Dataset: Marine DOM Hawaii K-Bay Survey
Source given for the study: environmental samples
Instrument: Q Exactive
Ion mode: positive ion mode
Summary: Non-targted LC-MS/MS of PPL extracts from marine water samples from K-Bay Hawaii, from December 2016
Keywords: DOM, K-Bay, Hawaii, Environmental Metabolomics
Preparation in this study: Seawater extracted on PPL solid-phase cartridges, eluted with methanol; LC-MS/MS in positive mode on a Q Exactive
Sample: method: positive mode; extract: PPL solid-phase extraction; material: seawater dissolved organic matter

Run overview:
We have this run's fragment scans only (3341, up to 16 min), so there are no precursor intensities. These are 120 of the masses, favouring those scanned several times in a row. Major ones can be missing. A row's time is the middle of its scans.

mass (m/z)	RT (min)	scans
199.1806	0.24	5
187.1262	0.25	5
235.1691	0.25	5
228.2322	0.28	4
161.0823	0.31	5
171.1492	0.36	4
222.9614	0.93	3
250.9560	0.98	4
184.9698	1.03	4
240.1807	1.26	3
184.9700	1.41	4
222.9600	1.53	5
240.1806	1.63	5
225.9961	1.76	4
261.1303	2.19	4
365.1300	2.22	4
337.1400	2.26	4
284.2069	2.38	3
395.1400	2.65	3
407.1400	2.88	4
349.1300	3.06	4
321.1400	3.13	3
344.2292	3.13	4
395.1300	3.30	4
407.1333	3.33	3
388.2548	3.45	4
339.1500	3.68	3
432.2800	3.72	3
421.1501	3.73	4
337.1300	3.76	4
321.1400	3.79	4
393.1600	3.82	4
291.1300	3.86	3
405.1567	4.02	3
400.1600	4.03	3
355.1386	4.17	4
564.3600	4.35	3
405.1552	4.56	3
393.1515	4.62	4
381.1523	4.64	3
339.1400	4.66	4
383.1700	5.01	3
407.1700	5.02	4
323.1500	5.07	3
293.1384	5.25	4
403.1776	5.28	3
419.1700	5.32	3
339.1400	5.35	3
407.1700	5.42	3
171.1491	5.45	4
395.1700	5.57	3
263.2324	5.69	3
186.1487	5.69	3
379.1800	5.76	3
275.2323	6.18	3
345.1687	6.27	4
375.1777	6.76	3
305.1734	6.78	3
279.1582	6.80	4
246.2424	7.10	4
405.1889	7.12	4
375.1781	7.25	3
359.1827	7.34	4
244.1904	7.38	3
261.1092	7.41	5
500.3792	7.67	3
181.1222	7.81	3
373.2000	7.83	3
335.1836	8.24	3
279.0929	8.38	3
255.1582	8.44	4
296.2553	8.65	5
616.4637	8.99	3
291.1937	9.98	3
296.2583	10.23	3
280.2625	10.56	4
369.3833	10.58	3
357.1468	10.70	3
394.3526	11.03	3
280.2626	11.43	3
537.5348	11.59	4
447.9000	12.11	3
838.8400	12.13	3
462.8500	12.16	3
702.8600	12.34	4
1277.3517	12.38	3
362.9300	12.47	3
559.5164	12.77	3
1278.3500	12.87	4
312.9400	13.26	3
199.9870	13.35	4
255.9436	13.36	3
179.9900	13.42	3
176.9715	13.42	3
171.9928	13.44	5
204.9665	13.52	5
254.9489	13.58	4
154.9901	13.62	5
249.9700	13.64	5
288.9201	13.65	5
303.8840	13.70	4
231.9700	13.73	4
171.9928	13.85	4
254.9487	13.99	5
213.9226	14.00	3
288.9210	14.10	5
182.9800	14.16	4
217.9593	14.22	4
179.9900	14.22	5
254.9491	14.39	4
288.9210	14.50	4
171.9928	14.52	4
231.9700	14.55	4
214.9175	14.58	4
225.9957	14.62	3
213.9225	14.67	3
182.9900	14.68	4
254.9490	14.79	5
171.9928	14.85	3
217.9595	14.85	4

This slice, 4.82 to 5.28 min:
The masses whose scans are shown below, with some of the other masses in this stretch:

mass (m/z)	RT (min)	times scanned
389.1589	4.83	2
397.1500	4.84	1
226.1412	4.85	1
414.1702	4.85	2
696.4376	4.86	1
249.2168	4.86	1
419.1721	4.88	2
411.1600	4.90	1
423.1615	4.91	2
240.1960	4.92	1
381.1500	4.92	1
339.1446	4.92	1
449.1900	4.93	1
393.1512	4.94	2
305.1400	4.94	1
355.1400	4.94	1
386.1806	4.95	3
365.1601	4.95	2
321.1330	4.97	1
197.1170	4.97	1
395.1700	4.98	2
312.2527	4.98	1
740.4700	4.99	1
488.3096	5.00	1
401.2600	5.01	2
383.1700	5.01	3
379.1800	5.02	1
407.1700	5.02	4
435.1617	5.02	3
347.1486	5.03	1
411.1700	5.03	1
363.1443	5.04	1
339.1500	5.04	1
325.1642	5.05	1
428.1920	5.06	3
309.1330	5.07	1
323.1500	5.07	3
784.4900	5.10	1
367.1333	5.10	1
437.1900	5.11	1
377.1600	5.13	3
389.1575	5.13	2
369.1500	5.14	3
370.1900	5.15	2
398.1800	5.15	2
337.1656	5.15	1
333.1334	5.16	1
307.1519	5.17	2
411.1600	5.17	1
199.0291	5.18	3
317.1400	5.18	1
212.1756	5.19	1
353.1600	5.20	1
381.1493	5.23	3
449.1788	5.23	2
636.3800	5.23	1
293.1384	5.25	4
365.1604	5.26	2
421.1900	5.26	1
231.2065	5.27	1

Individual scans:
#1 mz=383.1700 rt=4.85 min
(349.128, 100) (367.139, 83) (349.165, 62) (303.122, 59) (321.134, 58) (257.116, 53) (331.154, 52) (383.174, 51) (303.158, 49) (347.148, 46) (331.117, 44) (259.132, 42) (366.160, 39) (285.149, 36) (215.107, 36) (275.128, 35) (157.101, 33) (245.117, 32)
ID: Losses from the precursor: 2 H2O to 347.148. Formula candidates: C19H27O8+ 0.89; C20H23N4O4+ 0.10. If right, neutral C19H26O8, [M+H]+. Under C19H27O8+: assigned product ions: 367.139 C18H23O8+, 349.128 C18H21O7+, 347.148 C19H23O6+, 331.117 C18H19O6+, 321.134 C17H21O6+, 303.158 C18H23O4+, 303.122 C17H19O5+, 285.149 C18H21O3+, 275.128 C16H19O4+, 259.132 C16H19O3+, 257.116 C16H17O3+, 245.117 C15H17O3+, 215.107 C14H15O2+, 157.101 C12H13+. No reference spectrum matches.

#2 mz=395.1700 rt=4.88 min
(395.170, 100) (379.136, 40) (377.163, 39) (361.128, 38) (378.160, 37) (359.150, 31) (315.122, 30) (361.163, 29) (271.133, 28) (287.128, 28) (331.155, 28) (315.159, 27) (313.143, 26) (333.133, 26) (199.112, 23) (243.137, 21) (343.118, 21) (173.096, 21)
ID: C20H27O8+; most likely C20H26O8 as [M+H]+. No structure assigned.
Assigned peaks:
395.170 C20H27O8+ precursor
361.128 C19H21O7+
359.150 C20H23O6+ (2 H2O lost)
343.118 C19H19O6+
333.133 C18H21O6+ (C2H6O2 lost)
331.155 C19H23O5+ (CH2O2 + H2O lost)
315.159 C19H23O4+ (CH4O4 lost)
315.122 C18H19O5+
313.143 C19H21O4+
287.128 C17H19O4+
271.133 C17H19O3+
243.137 C16H19O2+
199.112 C14H15O+
173.096 C12H13O+

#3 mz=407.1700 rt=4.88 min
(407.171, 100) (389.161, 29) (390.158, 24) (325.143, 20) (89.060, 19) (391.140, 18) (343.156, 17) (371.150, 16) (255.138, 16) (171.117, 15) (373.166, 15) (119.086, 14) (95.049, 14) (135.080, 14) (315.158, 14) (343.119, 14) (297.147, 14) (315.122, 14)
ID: Composition C21H27O8+; not identified further. This scan alone may not settle the call.
Assigned peaks:
407.171 C21H27O8+ precursor
391.140 C20H23O8+ (CH4 lost)
389.161 C21H25O7+ (H2O lost)
371.150 C21H23O6+ (2 H2O lost)
343.156 C20H23O5+ (CH2O2 + H2O lost)
343.119 C19H19O6+
325.143 C20H21O4+
315.158 C19H23O4+ (C2H4O4 lost)
315.122 C18H19O5+ (C3H8O3 lost)
297.147 C19H21O3+
255.138 C17H19O2+
171.117 C13H15+
135.080 C9H11O+
119.086 C9H11+
95.049 C6H7O+
89.060 C4H9O2+

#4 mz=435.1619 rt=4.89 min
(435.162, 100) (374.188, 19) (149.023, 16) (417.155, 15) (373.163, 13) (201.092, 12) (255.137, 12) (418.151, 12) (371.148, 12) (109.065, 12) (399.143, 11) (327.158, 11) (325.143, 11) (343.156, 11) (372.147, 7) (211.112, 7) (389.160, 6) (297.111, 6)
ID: Tentative composition C20H28NaO9+. This scan alone may not settle the call.
Assigned peaks:
435.162 C20H28NaO9+ precursor
417.155 C20H26NaO8+ (H2O lost)
373.163 C19H26NaO6+ (CH2O3 lost)
371.148 C19H24NaO6+ (CH2O2 + H2O lost)
343.156 C20H23O5+
327.158 C18H24NaO4+
325.143 C18H22NaO4+
211.112 C15H15O+
201.092 C13H13O2+
149.023 C8H5O3+
109.065 C7H9O+

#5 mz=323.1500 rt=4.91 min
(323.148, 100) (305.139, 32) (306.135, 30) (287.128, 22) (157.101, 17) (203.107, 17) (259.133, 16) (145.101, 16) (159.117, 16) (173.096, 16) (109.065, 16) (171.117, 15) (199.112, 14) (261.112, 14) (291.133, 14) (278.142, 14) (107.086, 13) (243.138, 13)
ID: C17H23O6+; most likely C17H22O6 as [M+H]+. No structure assigned.
Assigned peaks:
323.148 C17H23O6+ precursor
305.139 C17H21O5+ (H2O lost)
287.128 C17H19O4+ (2 H2O lost)
261.112 C15H17O4+ (C2H6O2 lost)
259.133 C16H19O3+ (CH2O2 + H2O lost)
243.138 C16H19O2+ (CH4O4 lost)
203.107 C13H15O2+
199.112 C14H15O+
173.096 C12H13O+
171.117 C13H15+
159.117 C12H15+
157.101 C12H13+
145.101 C11H13+
109.065 C7H9O+
107.086 C8H11+

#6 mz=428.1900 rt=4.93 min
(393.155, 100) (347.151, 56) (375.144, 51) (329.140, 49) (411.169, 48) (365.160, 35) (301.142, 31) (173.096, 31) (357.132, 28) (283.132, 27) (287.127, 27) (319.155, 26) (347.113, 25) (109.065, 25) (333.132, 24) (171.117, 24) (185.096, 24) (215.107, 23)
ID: C20H30NO9+; most likely C20H26O9 as [M+NH4]+. No structure assigned.
Assigned peaks:
393.155 C20H25O8+ (H2O + NH3 lost)
375.144 C20H23O7+ (2 H2O + NH3 lost)
365.160 C19H25O7+ (CH5NO2 lost)
357.132 C20H21O6+
347.151 C19H23O6+
347.113 C18H19O7+
333.132 C18H21O6+
329.140 C19H21O5+
319.155 C18H23O5+
301.142 C18H21O4+
287.127 C17H19O4+
283.132 C18H19O3+
215.107 C14H15O2+
185.096 C13H13O+
173.096 C12H13O+
171.117 C13H15+
109.065 C7H9O+

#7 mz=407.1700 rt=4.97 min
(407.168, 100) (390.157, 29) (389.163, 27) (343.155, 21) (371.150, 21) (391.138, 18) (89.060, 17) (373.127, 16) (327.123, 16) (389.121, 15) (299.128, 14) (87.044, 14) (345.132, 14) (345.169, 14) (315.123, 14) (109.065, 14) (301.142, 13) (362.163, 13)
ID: Tentative composition C21H27O8+.
Assigned peaks:
407.168 C21H27O8+ precursor
391.138 C20H23O8+ (CH4 lost)
373.127 C20H21O7+
371.150 C21H23O6+ (2 H2O lost)
345.169 C20H25O5+ (CH2O3 lost)
345.132 C19H21O6+ (C2H6O2 lost)
343.155 C20H23O5+ (CH2O2 + H2O lost)
327.123 C19H19O5+
315.123 C18H19O5+ (C3H8O3 lost)
301.142 C18H21O4+
299.128 C18H19O4+
109.065 C7H9O+
89.060 C4H9O2+
87.044 C4H7O2+

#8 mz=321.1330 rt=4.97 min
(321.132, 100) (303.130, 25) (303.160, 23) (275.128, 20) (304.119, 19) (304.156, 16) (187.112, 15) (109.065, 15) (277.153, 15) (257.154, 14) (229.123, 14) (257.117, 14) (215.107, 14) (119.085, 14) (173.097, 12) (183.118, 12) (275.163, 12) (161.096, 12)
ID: Tentative composition C17H21O6+.
Assigned peaks:
321.132 C17H21O6+ precursor
275.128 C16H19O4+ (CH2O2 lost)
257.117 C16H17O3+ (CH2O2 + H2O lost)
229.123 C15H17O2+ (C2H4O4 lost)
215.107 C14H15O2+
187.112 C13H15O+
183.118 C14H15+
173.097 C12H13O+
161.096 C11H13O+
119.085 C9H11+
109.065 C7H9O+

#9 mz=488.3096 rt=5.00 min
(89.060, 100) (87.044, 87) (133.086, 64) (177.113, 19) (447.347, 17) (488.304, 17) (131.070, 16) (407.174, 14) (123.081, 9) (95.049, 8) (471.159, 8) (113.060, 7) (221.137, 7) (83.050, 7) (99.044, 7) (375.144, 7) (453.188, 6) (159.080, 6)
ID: C21H46NO11+; most likely C21H42O11 as [M+NH4]+. No structure assigned.
Assigned peaks:
488.304 C21H46NO11+ precursor
221.137 C10H21O5+
177.113 C8H17O4+
159.080 C11H11O+
133.086 C6H13O3+
131.070 C6H11O3+
123.081 C8H11O+
113.060 C6H9O2+
99.044 C5H7O2+
95.049 C6H7O+
89.060 C4H9O2+
87.044 C4H7O2+
83.050 C5H7O+
Chance of each structure:
OCCOCCOCCOCCOCCOCCOCCOCCOCCOCC1CO1 as [M+NH4]+ (11%)
COCCOCCOCCOCCOCCOCCOCCOCCOCCC(=O)OC as [M+NH4]+ (9%)
NCOCCOCCOCCOCCOCCOCCOCCOCCOCCOCCO as [M+H]+ (5%)
something else (75%)

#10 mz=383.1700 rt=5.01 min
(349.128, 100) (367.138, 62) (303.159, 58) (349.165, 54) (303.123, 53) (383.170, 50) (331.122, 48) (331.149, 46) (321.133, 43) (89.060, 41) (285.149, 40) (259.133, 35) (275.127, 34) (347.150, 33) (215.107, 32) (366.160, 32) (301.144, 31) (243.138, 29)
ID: C19H27O8+; most likely C19H26O8 as [M+H]+. No structure assigned.
Assigned peaks:
383.170 C19H27O8+ precursor
367.138 C18H23O8+ (CH4 lost)
349.128 C18H21O7+
347.150 C19H23O6+ (2 H2O lost)
321.133 C17H21O6+ (C2H6O2 lost)
303.159 C18H23O4+ (CH4O4 lost)
303.123 C17H19O5+
301.144 C18H21O4+
285.149 C18H21O3+
275.127 C16H19O4+
259.133 C16H19O3+
243.138 C16H19O2+
215.107 C14H15O2+
89.060 C4H9O2+

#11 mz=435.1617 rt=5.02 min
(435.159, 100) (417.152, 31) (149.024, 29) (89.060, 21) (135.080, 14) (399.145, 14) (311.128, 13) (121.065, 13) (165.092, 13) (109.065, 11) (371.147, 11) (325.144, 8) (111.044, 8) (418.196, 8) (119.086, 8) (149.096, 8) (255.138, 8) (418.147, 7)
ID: Losses from the precursor: H2O to 417.152, CH2O2 + H2O to 371.147. Fragments with one fitting formula: 119.086 C9H11+, 89.060 C4H9O2+. Often a marker: 89.060 (polyethylene glycol unit); isomers are possible. Formula: undetermined. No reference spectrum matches.

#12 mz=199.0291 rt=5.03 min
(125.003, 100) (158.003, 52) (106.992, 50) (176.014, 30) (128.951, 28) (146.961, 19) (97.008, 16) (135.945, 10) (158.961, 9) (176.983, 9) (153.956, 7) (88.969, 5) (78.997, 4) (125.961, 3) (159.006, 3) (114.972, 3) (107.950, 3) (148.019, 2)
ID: Reads as inorganic or metal-containing ion. This scan alone may not settle the call.

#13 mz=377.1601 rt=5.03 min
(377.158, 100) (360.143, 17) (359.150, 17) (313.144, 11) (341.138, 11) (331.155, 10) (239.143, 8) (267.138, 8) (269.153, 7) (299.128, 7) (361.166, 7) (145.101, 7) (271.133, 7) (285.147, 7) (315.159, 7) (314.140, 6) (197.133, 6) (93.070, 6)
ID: C20H25O7+; most likely C20H24O7 as [M+H]+. No structure assigned.
Assigned peaks:
377.158 C20H25O7+ precursor
359.150 C20H23O6+ (H2O lost)
341.138 C20H21O5+ (2 H2O lost)
331.155 C19H23O5+ (CH2O2 lost)
315.159 C19H23O4+ (CH2O3 lost)
313.144 C19H21O4+ (CH2O2 + H2O lost)
299.128 C18H19O4+ (C2H6O3 lost)
285.147 C18H21O3+ (C2H4O4 lost)
271.133 C17H19O3+
269.153 C18H21O2+
267.138 C18H19O2+
239.143 C17H19O+
197.133 C15H17+
145.101 C11H13+
93.070 C7H9+

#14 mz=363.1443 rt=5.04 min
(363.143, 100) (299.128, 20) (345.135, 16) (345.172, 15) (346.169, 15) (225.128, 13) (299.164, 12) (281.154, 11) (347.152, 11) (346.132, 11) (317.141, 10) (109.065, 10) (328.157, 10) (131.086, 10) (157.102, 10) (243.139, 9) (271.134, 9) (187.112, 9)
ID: C19H23O7+; most likely C19H22O7 as [M+H]+. No structure assigned.
Assigned peaks:
363.143 C19H23O7+ precursor
345.135 C19H21O6+ (H2O lost)
317.141 C18H21O5+ (CH2O2 lost)
299.128 C18H19O4+ (CH2O2 + H2O lost)
271.134 C17H19O3+ (C2H4O4 lost)
243.139 C16H19O2+
225.128 C16H17O+
187.112 C13H15O+
157.102 C12H13+
131.086 C10H11+
109.065 C7H9O+

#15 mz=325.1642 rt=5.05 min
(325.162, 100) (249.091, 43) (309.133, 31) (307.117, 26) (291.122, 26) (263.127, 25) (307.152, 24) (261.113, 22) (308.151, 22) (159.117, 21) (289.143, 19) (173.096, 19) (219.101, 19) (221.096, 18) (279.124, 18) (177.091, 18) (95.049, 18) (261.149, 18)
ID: Tentative composition C17H25O6+.
Assigned peaks:
325.162 C17H25O6+ precursor
309.133 C16H21O6+ (CH4 lost)
307.152 C17H23O5+ (H2O lost)
291.122 C16H19O5+
289.143 C17H21O4+ (2 H2O lost)
279.124 C15H19O5+ (C2H6O lost)
263.127 C15H19O4+ (C2H6O2 lost)
261.149 C16H21O3+ (CH2O2 + H2O lost)
261.113 C15H17O4+
221.096 C16H13O+
219.101 C13H15O3+
177.091 C11H13O2+
173.096 C12H13O+
159.117 C12H15+
95.049 C6H7O+

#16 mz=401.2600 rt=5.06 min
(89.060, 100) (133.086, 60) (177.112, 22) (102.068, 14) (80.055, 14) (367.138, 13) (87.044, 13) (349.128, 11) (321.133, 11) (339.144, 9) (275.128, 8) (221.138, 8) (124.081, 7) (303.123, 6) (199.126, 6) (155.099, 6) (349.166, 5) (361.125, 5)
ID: Fragments with one fitting formula: 89.060 C4H9O2+, 87.044 C4H7O2+. Often a marker: 89.060 (polyethylene glycol unit); isomers are possible. Formula: undetermined. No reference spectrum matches.

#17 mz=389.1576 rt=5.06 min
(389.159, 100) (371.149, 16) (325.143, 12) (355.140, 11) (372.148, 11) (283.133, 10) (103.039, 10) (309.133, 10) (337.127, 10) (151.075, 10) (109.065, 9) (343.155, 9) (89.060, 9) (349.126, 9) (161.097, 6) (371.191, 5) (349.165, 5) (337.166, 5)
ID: Tentative composition C21H25O7+. This scan alone may not settle the call.
Assigned peaks:
389.159 C21H25O7+ precursor
371.149 C21H23O6+ (H2O lost)
349.126 C18H21O7+ (C3H4 lost)
343.155 C20H23O5+ (CH2O2 lost)
337.127 C17H21O7+ (C4H4 lost)
325.143 C20H21O4+ (CH2O2 + H2O lost)
309.133 C16H21O6+ (C5H4O lost)
283.133 C18H19O3+
161.097 C11H13O+
151.075 C9H11O2+
109.065 C7H9O+
103.039 C4H7O3+
89.060 C4H9O2+

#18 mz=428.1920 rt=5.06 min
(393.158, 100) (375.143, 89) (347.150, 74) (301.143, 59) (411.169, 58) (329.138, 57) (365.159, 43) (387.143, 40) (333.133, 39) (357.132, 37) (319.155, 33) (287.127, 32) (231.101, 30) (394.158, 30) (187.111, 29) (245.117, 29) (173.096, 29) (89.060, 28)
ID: C20H30NO9+; most likely C20H26O9 as [M+NH4]+. No structure assigned.
Assigned peaks:
375.143 C20H23O7+ (2 H2O + NH3 lost)
365.159 C19H25O7+ (CH5NO2 lost)
357.132 C20H21O6+
347.150 C19H23O6+
333.133 C18H21O6+
329.138 C19H21O5+
319.155 C18H23O5+
301.143 C18H21O4+
287.127 C17H19O4+
245.117 C15H17O3+
231.101 C14H15O3+
187.111 C13H15O+
173.096 C12H13O+
89.060 C4H9O2+

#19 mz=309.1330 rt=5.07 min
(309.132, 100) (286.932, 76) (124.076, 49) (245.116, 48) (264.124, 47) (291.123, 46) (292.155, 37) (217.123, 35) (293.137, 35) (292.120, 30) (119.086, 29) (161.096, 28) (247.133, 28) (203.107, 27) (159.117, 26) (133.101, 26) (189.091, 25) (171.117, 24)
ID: C16H21O6+; most likely C16H20O6 as [M+H]+. No structure assigned. This scan alone may not settle the call.
Assigned peaks:
309.132 C16H21O6+ precursor
291.123 C16H19O5+ (H2O lost)
247.133 C15H19O3+ (CH2O3 lost)
245.116 C15H17O3+ (CH2O2 + H2O lost)
217.123 C14H17O2+ (C2H4O4 lost)
203.107 C13H15O2+
189.091 C12H13O2+
171.117 C13H15+
161.096 C11H13O+
159.117 C12H15+
133.101 C10H13+
119.086 C9H11+

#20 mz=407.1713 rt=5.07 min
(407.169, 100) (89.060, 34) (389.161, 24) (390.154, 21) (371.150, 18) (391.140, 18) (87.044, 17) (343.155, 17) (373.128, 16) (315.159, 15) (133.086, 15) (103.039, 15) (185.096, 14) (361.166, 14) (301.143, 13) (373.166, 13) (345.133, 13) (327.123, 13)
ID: Tentative composition C21H27O8+.
Assigned peaks:
407.169 C21H27O8+ precursor
391.140 C20H23O8+ (CH4 lost)
389.161 C21H25O7+ (H2O lost)
373.128 C20H21O7+
371.150 C21H23O6+ (2 H2O lost)
361.166 C20H25O6+ (CH2O2 lost)
345.133 C19H21O6+ (C2H6O2 lost)
343.155 C20H23O5+ (CH2O2 + H2O lost)
327.123 C19H19O5+
315.159 C19H23O4+ (C2H4O4 lost)
301.143 C18H21O4+
185.096 C13H13O+
133.086 C6H13O3+
103.039 C4H7O3+
89.060 C4H9O2+
87.044 C4H7O2+

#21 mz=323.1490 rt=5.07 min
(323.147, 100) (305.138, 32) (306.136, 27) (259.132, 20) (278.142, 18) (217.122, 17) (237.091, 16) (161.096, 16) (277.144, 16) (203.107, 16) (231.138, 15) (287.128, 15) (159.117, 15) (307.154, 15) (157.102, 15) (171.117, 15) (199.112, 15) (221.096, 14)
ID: Composition C17H23O6+; not identified further.
Assigned peaks:
323.147 C17H23O6+ precursor
305.138 C17H21O5+ (H2O lost)
287.128 C17H19O4+ (2 H2O lost)
277.144 C16H21O4+ (CH2O2 lost)
259.132 C16H19O3+ (CH2O2 + H2O lost)
237.091 C16H13O2+
231.138 C15H19O2+ (C2H4O4 lost)
221.096 C16H13O+
217.122 C14H17O2+
203.107 C13H15O2+
199.112 C14H15O+
171.117 C13H15+
161.096 C11H13O+
159.117 C12H15+
157.102 C12H13+

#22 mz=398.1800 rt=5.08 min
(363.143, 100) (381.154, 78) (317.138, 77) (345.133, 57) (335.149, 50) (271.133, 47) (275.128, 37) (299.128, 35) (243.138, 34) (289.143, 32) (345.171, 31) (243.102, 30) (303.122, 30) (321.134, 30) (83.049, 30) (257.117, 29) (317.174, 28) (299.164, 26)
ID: C19H28NO8+; most likely C19H24O8 as [M+NH4]+. No structure assigned.
Assigned peaks:
381.154 C19H25O8+ (NH3 lost)
363.143 C19H23O7+ (H2O + NH3 lost)
345.133 C19H21O6+ (2 H2O + NH3 lost)
335.149 C18H23O6+ (CH5NO2 lost)
321.134 C17H21O6+ (C2H7NO2 lost)
317.138 C18H21O5+
303.122 C17H19O5+
299.128 C18H19O4+
289.143 C17H21O4+
275.128 C16H19O4+
271.133 C17H19O3+
257.117 C16H17O3+
243.138 C16H19O2+
83.049 C5H7O+

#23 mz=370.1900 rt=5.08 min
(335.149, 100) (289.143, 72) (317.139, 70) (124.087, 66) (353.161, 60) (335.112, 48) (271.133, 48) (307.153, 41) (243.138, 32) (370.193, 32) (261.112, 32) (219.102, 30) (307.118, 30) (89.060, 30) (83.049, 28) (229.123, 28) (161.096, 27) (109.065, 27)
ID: Likely calcium adduct ion: CaC17H32NO5+.

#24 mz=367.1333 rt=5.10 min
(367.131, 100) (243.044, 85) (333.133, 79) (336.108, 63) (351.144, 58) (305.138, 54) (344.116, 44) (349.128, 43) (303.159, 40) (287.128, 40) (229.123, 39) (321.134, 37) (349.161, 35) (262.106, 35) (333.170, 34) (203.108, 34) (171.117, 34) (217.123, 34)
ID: Reads as metal adduct ion.

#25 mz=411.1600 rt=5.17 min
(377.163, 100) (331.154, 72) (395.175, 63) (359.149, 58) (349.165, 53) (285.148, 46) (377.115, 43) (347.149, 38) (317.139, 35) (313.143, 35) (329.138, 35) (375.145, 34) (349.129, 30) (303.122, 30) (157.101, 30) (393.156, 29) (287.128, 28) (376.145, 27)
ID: Likely calcium adduct ion: CaC15H33NO7S+.

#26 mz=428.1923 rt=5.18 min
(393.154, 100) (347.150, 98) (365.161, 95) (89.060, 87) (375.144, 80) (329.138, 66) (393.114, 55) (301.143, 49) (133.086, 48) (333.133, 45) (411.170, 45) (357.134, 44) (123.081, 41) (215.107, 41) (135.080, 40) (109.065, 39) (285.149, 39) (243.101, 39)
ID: C20H30NO9+; most likely C20H26O9 as [M+NH4]+. No structure assigned.
Assigned peaks:
393.154 C20H25O8+ (H2O + NH3 lost)
375.144 C20H23O7+ (2 H2O + NH3 lost)
365.161 C19H25O7+ (CH5NO2 lost)
357.134 C20H21O6+
347.150 C19H23O6+
333.133 C18H21O6+
329.138 C19H21O5+
301.143 C18H21O4+
285.149 C18H21O3+
215.107 C14H15O2+
135.080 C9H11O+
133.086 C6H13O3+
123.081 C8H11O+
109.065 C7H9O+
89.060 C4H9O2+

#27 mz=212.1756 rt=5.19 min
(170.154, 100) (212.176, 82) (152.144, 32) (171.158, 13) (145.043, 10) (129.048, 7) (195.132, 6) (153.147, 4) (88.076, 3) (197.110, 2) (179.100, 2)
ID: C11H22N3O+; most likely C11H21N3O as [M+H]+. No structure assigned. This scan alone may not settle the call.
Assigned peaks:
212.176 C11H22N3O+ precursor
170.154 C10H20NO+ (CH2N2 lost)
152.144 C10H18N+ (CH4N2O lost)

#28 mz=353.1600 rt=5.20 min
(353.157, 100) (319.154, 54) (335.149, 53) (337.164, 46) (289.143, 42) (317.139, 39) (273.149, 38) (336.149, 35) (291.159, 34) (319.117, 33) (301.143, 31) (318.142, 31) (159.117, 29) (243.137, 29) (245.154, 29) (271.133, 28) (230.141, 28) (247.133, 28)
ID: Likely calcium adduct ion: CaC12H29N2O7+.

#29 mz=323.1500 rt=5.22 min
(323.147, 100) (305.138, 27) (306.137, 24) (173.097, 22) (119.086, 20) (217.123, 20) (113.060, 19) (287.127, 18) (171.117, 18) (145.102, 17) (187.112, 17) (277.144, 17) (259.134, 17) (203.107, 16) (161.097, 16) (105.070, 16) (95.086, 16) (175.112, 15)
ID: Likely calcium adduct ion: CaC14H28O4Na+.

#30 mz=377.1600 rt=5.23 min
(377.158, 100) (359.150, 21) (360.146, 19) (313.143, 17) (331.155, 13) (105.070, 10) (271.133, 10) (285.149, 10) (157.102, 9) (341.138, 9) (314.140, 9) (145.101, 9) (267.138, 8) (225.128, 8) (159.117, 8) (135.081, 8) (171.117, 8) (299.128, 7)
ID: C20H25O7+; most likely C20H24O7 as [M+H]+. No structure assigned.
Assigned peaks:
377.158 C20H25O7+ precursor
359.150 C20H23O6+ (H2O lost)
341.138 C20H21O5+ (2 H2O lost)
331.155 C19H23O5+ (CH2O2 lost)
313.143 C19H21O4+ (CH2O2 + H2O lost)
299.128 C18H19O4+ (C2H6O3 lost)
285.149 C18H21O3+ (C2H4O4 lost)
271.133 C17H19O3+
267.138 C18H19O2+
225.128 C16H17O+
171.117 C13H15+
159.117 C12H15+
157.102 C12H13+
145.101 C11H13+
135.081 C9H11O+
105.070 C8H9+

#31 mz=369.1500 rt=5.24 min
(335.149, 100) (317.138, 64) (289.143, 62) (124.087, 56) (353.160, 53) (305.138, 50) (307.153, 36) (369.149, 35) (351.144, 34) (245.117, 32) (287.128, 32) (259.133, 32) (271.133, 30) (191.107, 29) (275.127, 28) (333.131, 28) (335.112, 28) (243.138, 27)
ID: Formula: undetermined. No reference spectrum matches.

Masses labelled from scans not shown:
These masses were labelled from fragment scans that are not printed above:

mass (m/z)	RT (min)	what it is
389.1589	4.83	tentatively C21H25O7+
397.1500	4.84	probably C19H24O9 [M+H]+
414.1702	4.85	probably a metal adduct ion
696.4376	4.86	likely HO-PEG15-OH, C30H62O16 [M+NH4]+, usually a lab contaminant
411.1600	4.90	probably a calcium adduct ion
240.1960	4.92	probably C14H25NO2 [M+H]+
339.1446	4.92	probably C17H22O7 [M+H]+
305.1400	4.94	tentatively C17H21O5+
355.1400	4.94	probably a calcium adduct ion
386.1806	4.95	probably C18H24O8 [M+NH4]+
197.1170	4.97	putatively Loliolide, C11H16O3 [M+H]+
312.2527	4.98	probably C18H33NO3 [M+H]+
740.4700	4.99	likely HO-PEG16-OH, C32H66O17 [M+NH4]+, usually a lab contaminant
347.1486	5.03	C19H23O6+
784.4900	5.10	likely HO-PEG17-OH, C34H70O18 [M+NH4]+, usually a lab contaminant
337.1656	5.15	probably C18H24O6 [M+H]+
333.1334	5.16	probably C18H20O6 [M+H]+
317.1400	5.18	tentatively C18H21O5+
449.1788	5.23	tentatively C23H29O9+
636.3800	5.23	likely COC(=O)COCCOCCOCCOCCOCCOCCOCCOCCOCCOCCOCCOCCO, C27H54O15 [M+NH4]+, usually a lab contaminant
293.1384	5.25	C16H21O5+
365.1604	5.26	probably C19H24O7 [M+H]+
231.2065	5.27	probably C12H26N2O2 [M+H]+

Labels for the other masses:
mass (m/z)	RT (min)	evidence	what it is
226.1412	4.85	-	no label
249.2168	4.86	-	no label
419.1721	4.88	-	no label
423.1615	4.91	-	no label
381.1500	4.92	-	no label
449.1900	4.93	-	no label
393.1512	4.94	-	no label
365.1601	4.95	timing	probably [M+H-H2O]+ of the molecule that gives 383.1700 (C19H26O8)
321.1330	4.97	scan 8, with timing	probably [M+H-H2O]+ of the molecule that gives 339.1446 (C17H22O7)
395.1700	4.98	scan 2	probably C20H26O8 [M+H]+
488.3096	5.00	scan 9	probably C21H42O11 [M+NH4]+
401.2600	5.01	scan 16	no label
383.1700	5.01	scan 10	probably C19H26O8 [M+H]+
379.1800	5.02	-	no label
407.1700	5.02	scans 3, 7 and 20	probably C21H27O8+
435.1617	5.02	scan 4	tentatively C20H28NaO9+
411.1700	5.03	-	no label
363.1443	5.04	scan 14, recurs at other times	probably C19H22O7 [M+H]+ (perhaps background, or a peak's tail)
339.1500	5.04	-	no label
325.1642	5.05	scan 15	tentatively C17H25O6+
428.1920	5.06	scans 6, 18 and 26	probably C20H26O9 [M+NH4]+
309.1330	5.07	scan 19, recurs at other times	probably C16H20O6 [M+H]+ (perhaps background, or a peak's tail)
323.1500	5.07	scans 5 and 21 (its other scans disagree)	probably C17H22O6 [M+H]+
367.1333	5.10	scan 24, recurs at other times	probably a metal adduct ion (perhaps background, or a peak's tail)
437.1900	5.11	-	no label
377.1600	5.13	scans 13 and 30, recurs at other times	probably C20H24O7 [M+H]+ (perhaps background, or a peak's tail)
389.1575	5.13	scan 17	tentatively C21H25O7+
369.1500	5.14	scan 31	no label
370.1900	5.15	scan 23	probably a calcium adduct ion
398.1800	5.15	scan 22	probably C19H24O8 [M+NH4]+
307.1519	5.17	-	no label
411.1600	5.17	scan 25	probably a calcium adduct ion
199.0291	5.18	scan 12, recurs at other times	probably an inorganic or metal-containing ion (perhaps background, or a peak's tail)
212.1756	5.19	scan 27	probably C11H21N3O [M+H]+
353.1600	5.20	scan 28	probably a calcium adduct ion
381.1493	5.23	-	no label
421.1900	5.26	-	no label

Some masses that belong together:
- At 4.92 min, 2 masses probably come from one molecule, C17H22O7: 339.1446 [M+H]+ and 321.1330 [M+H-H2O]+.
- At 5.01 min, 2 masses probably come from one molecule, C19H26O8: 383.1700 [M+H]+ and 365.1601 [M+H-H2O]+.